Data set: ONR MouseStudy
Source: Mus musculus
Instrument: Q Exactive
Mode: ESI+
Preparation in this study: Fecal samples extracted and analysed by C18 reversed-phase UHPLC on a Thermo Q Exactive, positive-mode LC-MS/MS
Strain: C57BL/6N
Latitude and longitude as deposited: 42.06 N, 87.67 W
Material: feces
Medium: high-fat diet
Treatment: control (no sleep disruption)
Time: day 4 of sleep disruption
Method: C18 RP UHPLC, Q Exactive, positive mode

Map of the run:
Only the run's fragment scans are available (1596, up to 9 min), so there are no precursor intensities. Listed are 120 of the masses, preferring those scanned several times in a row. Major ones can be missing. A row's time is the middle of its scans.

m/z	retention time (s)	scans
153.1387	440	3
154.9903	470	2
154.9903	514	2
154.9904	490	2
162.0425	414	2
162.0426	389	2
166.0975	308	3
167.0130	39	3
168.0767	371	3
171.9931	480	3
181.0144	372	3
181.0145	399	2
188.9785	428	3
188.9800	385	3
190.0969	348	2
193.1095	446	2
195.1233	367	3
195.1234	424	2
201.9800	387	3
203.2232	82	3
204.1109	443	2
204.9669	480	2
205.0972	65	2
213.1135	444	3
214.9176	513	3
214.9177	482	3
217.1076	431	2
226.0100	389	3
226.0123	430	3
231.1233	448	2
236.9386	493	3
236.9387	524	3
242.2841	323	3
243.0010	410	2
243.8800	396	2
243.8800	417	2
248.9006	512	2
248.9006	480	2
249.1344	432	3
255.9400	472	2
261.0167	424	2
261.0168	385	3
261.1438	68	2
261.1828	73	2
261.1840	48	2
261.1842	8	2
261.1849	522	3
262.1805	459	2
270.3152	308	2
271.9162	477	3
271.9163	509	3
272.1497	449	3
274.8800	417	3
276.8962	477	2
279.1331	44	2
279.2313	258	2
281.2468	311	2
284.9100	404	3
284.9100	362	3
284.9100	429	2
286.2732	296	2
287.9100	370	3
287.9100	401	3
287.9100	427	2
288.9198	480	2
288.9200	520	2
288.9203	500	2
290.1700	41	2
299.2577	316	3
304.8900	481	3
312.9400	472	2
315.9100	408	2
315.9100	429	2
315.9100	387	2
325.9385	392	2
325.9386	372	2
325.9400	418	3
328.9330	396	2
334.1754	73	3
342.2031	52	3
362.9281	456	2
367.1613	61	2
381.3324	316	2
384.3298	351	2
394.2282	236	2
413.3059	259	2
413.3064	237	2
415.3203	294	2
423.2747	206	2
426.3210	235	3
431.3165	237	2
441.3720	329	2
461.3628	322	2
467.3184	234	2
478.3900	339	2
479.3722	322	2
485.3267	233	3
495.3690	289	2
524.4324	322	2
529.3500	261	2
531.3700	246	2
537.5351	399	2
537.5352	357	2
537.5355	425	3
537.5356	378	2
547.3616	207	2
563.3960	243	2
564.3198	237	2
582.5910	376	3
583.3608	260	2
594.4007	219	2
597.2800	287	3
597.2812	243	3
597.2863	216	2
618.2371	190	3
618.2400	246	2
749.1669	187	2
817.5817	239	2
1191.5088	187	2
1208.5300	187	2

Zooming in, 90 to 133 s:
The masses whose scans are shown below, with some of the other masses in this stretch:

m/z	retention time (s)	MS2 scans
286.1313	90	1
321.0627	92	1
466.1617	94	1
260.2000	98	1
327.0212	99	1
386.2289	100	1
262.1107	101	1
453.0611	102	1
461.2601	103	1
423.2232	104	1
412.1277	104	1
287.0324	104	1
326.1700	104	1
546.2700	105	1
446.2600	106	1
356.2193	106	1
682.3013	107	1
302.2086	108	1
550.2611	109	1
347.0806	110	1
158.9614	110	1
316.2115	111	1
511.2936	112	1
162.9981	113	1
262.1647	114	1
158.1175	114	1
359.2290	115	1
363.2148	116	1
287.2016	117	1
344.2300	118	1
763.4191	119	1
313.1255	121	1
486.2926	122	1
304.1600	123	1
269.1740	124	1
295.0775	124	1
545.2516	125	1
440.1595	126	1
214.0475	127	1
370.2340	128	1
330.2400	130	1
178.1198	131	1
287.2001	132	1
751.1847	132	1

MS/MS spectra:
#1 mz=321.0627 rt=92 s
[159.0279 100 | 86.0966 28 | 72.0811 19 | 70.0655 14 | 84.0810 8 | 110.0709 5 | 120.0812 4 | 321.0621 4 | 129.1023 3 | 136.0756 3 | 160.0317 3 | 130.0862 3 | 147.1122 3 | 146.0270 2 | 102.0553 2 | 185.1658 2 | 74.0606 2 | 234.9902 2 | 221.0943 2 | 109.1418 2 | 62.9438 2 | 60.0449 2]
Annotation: [M+Na]+ of C11H14N4O4S; a weak lead is 5'-Methylthioinosine, CSCC1OC(n2cnc3c(=O)[nH]cnc32)C(O)C1O or something close to it. (p = 0.56).
Peaks: 321.0621: C11H14N4NaO4S+ precursor | 159.0279: C5H4N4NaO+ | 110.0709: C5H8N3+ | 86.0966: C5H12N+ | 84.0810: C5H10N+ | 72.0811: C4H10N+ | 70.0655: C4H8N+
Possible structures for C11H14N4O4S [M+Na]+ (probability): 5'-Methylthioinosine, CSCC1OC(n2cnc3c(=O)[nH]cnc32)C(O)C1O: 0.24 | CC1(n2cnc3c(=O)[nH]cnc32)OC(CO)C(O)C1S: 0.06 | something else: 0.70

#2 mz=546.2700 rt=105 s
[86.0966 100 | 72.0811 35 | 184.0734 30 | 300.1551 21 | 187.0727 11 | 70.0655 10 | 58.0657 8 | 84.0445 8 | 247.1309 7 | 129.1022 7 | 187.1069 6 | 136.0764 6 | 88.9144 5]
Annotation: Small ions: 136.0764 C8H10NO+, 86.0966 C5H12N+, 84.0445 C4H6NO+, 72.0811 C4H10N+, 70.0655 C4H8N+, 58.0657 C3H8N+. Formula: undetermined. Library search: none.

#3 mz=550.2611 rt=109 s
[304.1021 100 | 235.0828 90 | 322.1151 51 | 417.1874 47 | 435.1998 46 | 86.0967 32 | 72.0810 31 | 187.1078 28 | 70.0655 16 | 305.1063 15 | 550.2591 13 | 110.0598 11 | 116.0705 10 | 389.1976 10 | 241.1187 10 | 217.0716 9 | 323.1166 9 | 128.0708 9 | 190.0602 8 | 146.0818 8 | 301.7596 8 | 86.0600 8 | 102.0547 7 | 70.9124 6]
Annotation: Ion C24H36N7O8+, likely [M+H]+ of C24H35N7O8; structure open. (p = 0.82). Class: Polypeptides.
Peaks: 550.2591: C24H36N7O8+ precursor | 417.1874: C19H25N6O5+ | 322.1151: C13H16N5O5+ | 190.0602: C9H8N3O2+ | 187.1078: C8H15N2O3+ | 146.0818: C6H12NO3+ | 128.0708: C6H10NO2+ | 116.0705: C5H10NO2+ | 110.0598: C6H8NO+ | 102.0547: C4H8NO2+ | 86.0967: C5H12N+ | 86.0600: C4H8NO+ | 72.0810: C4H10N+ | 70.0655: C4H8N+

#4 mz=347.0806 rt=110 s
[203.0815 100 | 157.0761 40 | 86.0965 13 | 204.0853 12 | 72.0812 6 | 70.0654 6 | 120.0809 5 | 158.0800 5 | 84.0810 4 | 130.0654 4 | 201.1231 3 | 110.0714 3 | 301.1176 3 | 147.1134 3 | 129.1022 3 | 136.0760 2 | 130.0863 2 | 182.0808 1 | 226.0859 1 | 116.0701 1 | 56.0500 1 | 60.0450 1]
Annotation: Small ions: 157.0761 C10H9N2+, 86.0965 C5H12N+, 72.0812 C4H10N+, 70.0654 C4H8N+. Tentative formulas, best first: C15H15N4O4S+, score 0.48. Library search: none.

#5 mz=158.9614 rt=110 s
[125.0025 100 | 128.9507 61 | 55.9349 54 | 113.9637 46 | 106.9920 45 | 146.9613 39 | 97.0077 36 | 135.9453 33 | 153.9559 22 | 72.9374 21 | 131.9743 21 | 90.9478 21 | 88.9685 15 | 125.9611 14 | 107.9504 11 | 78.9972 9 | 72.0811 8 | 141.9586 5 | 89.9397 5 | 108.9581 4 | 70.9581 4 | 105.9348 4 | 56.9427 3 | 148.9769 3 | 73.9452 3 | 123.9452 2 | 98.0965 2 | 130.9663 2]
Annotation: Reads as salt cluster ion. (p = 0.80)

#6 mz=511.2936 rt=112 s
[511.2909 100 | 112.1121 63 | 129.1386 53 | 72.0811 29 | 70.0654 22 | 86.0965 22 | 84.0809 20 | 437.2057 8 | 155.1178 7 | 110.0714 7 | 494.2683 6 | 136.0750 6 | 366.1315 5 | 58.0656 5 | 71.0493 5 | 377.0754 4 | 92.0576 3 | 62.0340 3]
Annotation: Tentative composition C28H39N4O5+. (p = 0.66).
Peaks: 511.2909: C28H39N4O5+ precursor | 494.2683: C28H36N3O5+ (NH3 lost) | 437.2057: C25H29N2O5+ (C3H10N2 lost) | 155.1178: C8H15N2O+ | 136.0750: C8H10NO+ | 129.1386: C7H17N2+ | 112.1121: C7H14N+ | 110.0714: C5H8N3+ | 86.0965: C5H12N+ | 84.0809: C5H10N+ | 72.0811: C4H10N+ | 71.0493: C4H7O+ | 70.0654: C4H8N+ | 58.0656: C3H8N+

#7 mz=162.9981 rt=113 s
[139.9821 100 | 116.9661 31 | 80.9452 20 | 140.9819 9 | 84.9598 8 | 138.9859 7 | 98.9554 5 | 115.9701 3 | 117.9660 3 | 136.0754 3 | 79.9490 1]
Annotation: Reads as inorganic or metal-containing ion. (p = 0.80)

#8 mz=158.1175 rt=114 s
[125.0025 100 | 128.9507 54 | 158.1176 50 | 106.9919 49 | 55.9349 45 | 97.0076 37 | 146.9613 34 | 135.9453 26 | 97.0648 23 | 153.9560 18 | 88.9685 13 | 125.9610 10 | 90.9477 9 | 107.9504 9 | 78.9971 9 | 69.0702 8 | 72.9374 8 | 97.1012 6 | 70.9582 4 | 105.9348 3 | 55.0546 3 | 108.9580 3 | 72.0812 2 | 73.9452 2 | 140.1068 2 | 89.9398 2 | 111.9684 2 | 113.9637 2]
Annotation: Tentative composition C8H16NO2+. This spectrum alone may not be enough to confirm it. Much of the strong signal is not assigned to this ion.

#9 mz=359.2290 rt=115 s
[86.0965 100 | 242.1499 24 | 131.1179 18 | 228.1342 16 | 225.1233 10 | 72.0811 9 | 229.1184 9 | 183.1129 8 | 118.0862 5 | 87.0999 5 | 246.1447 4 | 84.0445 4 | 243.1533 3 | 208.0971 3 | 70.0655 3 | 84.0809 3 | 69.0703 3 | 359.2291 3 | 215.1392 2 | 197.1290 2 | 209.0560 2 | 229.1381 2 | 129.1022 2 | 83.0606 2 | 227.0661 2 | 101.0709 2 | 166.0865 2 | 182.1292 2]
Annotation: [M+H]+ of C16H30N4O5; a weak lead is Ile-Gln-Val, CCC(C)C(N)C(=O)NC(CCC(N)=O)C(=O)NC(C(=O)O)C(C)C or something close to it. (p = 0.52).
Peaks: 359.2291: C16H31N4O5+ precursor | 246.1447: C10H20N3O4+ | 242.1499: C11H20N3O3+ | 229.1184: C10H17N2O4+ | 228.1342: C10H18N3O3+ | 225.1233: C11H17N2O3+ | 183.1129: C9H15N2O2+ | 131.1179: C6H15N2O+ | 118.0862: C5H12NO2+ | 86.0965: C5H12N+ | 72.0811: C4H10N+
Possible structures for C16H30N4O5 [M+H]+ (probability): Ile-Gln-Val, CCC(C)C(N)C(=O)NC(CCC(N)=O)C(=O)NC(C(=O)O)C(C)C: 0.38 | Leu-Gln-Val, CC(C)CC(N)C(=O)NC(CCC(N)=O)C(=O)NC(C(=O)O)C(C)C: 0.11 | something else: 0.51

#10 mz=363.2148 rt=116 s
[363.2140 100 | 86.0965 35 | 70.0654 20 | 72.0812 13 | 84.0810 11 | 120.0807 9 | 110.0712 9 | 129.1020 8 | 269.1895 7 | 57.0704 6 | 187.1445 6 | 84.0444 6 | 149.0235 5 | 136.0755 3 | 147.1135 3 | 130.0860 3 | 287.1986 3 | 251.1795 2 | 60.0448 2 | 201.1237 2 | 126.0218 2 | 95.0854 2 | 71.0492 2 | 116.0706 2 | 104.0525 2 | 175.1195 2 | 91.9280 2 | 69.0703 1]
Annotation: Small ions: 120.0807 C8H10N+, 116.0706 C5H10NO2+, 95.0854 C7H11+, 86.0965 C5H12N+, 84.0810 C5H10N+, 84.0444 C4H6NO+, 72.0812 C4H10N+, 70.0654 C4H8N+, 60.0448 C2H6NO+, 57.0704 C4H9+. Possible markers: 120.0807 (phenylalanine immonium), 86.0965 (leucine or isoleucine immonium), 84.0810 (lysine or pipecolate immonium). Formula: undetermined. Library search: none.

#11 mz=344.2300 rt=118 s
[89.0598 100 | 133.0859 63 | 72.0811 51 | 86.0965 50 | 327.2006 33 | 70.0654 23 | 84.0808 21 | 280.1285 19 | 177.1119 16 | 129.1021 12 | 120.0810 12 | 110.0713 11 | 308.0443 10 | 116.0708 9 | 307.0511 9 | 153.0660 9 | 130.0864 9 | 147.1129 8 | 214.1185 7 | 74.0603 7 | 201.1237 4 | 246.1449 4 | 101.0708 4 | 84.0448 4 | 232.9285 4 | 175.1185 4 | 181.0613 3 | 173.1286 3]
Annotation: Tentative composition C14H34NO8+. (p = 0.57).
Peaks: 327.2006: C14H31O8+ (NH3 lost) | 177.1119: C8H17O4+ | 133.0859: C6H13O3+ | 89.0598: C4H9O2+

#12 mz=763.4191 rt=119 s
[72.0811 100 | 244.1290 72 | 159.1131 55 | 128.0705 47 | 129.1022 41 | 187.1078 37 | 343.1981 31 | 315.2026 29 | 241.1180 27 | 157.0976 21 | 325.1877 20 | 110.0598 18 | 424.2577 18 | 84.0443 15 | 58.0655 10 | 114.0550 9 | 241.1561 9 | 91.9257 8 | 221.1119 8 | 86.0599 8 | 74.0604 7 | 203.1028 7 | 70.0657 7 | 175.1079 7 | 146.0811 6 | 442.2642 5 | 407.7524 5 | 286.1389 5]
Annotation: Small ions: 146.0811 C6H12NO3+, 114.0550 C5H8NO2+, 86.0599 C4H8NO+, 84.0443 C4H6NO+, 74.0604 C3H8NO+, 72.0811 C4H10N+, 70.0657 C4H8N+, 58.0655 C3H8N+. Possible markers: 84.0443 (glutamate or glutamine fragment). Formula: undetermined. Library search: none.

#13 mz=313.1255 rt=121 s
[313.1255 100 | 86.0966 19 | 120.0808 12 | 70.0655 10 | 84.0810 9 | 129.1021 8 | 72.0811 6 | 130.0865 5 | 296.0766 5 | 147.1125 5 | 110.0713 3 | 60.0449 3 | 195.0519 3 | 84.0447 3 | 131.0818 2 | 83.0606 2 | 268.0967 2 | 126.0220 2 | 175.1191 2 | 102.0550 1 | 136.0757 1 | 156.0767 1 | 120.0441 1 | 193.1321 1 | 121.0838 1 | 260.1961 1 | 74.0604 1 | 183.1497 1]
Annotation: Small ions: 147.1125 C6H15N2O2+, 120.0808 C8H10N+, 102.0550 C4H8NO2+, 86.0966 C5H12N+, 84.0810 C5H10N+, 84.0447 C4H6NO+, 83.0606 C4H7N2+, 72.0811 C4H10N+, 70.0655 C4H8N+, 60.0449 C2H6NO+. Possible markers: 120.0808 (phenylalanine immonium), 86.0966 (leucine or isoleucine immonium), 84.0810 (lysine or pipecolate immonium). Tentative formulas, best first: C11H17N6O5+, score 0.10. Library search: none.

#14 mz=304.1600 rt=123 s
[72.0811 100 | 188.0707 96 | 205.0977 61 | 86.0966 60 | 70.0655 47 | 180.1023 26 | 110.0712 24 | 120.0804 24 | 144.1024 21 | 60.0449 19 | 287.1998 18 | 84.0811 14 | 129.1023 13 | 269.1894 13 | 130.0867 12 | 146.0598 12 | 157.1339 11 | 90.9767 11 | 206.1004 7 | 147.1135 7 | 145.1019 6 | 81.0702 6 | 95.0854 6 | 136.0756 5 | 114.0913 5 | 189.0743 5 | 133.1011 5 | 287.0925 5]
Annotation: Small ions: 145.1019 C11H13+, 95.0854 C7H11+, 86.0966 C5H12N+, 84.0811 C5H10N+, 81.0702 C6H9+, 72.0811 C4H10N+, 70.0655 C4H8N+, 60.0449 C2H6NO+. Possible markers: 86.0966 (leucine or isoleucine immonium), 70.0655 (proline immonium). Formula: undetermined. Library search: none.

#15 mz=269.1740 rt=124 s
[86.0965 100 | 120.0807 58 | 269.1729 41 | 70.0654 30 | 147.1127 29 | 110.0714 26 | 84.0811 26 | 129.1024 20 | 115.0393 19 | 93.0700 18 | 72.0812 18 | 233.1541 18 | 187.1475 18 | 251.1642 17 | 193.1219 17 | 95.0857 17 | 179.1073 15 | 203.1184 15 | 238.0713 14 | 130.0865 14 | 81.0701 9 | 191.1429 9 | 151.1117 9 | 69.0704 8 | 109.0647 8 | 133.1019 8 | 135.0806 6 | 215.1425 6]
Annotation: Mass differences fit H2O to 251.1642, 2 H2O to 233.1541. Small ions: 147.1127 C6H15N2O2+, 133.1019 C10H13+, 120.0807 C8H10N+, 115.0393 C5H7O3+, 95.0857 C7H11+, 93.0700 C7H9+, 86.0965 C5H12N+, 84.0811 C5H10N+, 81.0701 C6H9+, 72.0812 C4H10N+, 70.0654 C4H8N+, 69.0704 C5H9+. Possible markers: 120.0807 (phenylalanine immonium), 86.0965 (leucine or isoleucine immonium), 84.0811 (lysine or pipecolate immonium). Formula: undetermined. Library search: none.

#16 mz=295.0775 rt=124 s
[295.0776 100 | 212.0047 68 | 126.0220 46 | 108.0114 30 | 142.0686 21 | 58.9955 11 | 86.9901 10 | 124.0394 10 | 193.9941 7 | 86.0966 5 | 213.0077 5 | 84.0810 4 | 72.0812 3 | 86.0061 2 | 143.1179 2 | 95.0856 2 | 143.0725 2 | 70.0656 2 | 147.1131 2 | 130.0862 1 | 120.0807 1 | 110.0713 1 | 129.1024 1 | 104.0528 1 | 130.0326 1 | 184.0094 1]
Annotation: Ion C10H19N2O4S2+, likely [M+H]+ of C10H18N2O4S2; structure open. (p = 0.80). Class: Carboxylic acids and derivatives.
Peaks: 295.0776: C10H19N2O4S2+ precursor | 212.0047: C5H10NO4S2+ (C5H9N lost) | 193.9941: C5H8NO3S2+ | 142.0686: C7H12NS+ | 126.0220: C2H8NO3S+ | 124.0394: C6H6NO2+ | 108.0114: C2H6NO2S+ | 86.9901: C3H3OS+ | 86.0966: C5H12N+ | 84.0810: C5H10N+ | 58.9955: C2H3S+
Possible structures for C10H18N2O4S2 [M+H]+ (probability): CCC(C)C1=NC(C(=O)NCCS(=O)(=O)O)CS1: 0.48 | something else: 0.52

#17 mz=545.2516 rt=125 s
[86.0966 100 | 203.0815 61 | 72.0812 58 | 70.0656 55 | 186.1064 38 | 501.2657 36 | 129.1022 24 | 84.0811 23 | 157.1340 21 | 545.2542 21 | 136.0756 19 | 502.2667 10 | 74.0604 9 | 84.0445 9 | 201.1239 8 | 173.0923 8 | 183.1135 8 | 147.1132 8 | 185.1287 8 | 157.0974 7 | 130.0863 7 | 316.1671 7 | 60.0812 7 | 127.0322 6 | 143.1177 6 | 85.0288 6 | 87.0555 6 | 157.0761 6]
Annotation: Small ions: 157.0761 C10H9N2+, 87.0555 C3H7N2O+, 86.0966 C5H12N+, 85.0288 C4H5O2+, 84.0811 C5H10N+, 84.0445 C4H6NO+, 74.0604 C3H8NO+, 72.0812 C4H10N+, 70.0656 C4H8N+, 60.0812 C3H10N+. Possible markers: 86.0966 (leucine or isoleucine immonium), 84.0811 (lysine or pipecolate immonium), 70.0656 (proline immonium). Formula: undetermined. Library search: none.

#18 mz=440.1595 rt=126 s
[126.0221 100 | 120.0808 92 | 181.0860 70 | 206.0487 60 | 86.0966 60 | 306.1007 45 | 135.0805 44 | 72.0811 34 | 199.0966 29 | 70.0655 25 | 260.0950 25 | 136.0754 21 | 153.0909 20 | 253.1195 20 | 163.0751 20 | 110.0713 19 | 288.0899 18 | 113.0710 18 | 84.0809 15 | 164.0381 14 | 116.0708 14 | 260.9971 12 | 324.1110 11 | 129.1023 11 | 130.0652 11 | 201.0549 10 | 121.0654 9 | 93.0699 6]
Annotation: Mass differences fit C6H12O6 to 260.0950. Small ions: 130.0652 C9H8N+, 121.0654 C8H9O+, 120.0808 C8H10N+, 116.0708 C5H10NO2+, 113.0710 C5H9N2O+, 93.0699 C7H9+, 86.0966 C5H12N+, 84.0809 C5H10N+, 72.0811 C4H10N+, 70.0655 C4H8N+. Possible markers: 120.0808 (phenylalanine immonium), 86.0966 (leucine or isoleucine immonium), 84.0809 (lysine or pipecolate immonium). Tentative formulas, best first: C26H22N3O4+, score 0.34. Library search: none.

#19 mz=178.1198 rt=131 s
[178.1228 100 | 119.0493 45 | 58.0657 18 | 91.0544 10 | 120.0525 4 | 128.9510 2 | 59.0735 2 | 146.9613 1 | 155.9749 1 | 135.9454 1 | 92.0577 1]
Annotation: Ion C11H16NO+, likely [M+H]+ of C11H15NO; structure open. (p = 0.79).
Peaks: 178.1228: C11H16NO+ precursor | 119.0493: C8H7O+ (C3H9N lost) | 91.0544: C7H7+ (C4H9NO lost) | 58.0657: C3H8N+

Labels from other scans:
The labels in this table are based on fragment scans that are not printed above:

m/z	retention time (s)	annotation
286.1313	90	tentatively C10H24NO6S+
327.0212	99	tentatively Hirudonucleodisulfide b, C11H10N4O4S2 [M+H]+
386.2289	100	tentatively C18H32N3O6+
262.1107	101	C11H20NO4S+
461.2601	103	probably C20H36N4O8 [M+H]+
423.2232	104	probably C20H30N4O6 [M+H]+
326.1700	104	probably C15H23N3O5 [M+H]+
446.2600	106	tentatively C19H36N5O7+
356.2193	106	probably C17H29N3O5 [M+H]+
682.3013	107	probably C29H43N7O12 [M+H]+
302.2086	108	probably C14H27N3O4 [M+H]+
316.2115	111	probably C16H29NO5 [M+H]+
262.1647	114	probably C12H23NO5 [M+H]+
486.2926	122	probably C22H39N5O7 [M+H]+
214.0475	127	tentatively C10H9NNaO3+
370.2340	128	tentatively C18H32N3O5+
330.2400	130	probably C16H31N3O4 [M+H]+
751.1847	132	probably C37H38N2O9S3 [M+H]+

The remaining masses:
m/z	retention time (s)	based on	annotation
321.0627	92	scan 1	tentatively 5'-Methylthioinosine or an isomer, C11H14N4O4S [M+Na]+
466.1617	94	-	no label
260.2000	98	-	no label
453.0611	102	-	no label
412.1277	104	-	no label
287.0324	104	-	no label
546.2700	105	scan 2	no label
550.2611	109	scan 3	probably C24H35N7O8 [M+H]+
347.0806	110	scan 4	no label
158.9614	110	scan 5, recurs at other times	probably a salt cluster ion (perhaps background, or a peak's tail)
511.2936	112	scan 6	tentatively C28H39N4O5+
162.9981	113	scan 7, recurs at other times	probably an inorganic or metal-containing ion (perhaps background, or a peak's tail)
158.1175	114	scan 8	tentatively C8H16NO2+ (the spectrum may be mixed)
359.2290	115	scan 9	tentatively Ile-Gln-Val or an isomer, C16H30N4O5 [M+H]+
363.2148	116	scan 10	no label
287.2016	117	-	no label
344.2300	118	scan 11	tentatively C14H34NO8+
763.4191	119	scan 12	no label
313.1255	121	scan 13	no label
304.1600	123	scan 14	no label
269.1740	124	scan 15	no label
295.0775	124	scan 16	probably C10H18N2O4S2 [M+H]+
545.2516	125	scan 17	no label
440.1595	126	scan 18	no label
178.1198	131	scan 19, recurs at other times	probably C11H15NO [M+H]+ (perhaps background, or a peak's tail)
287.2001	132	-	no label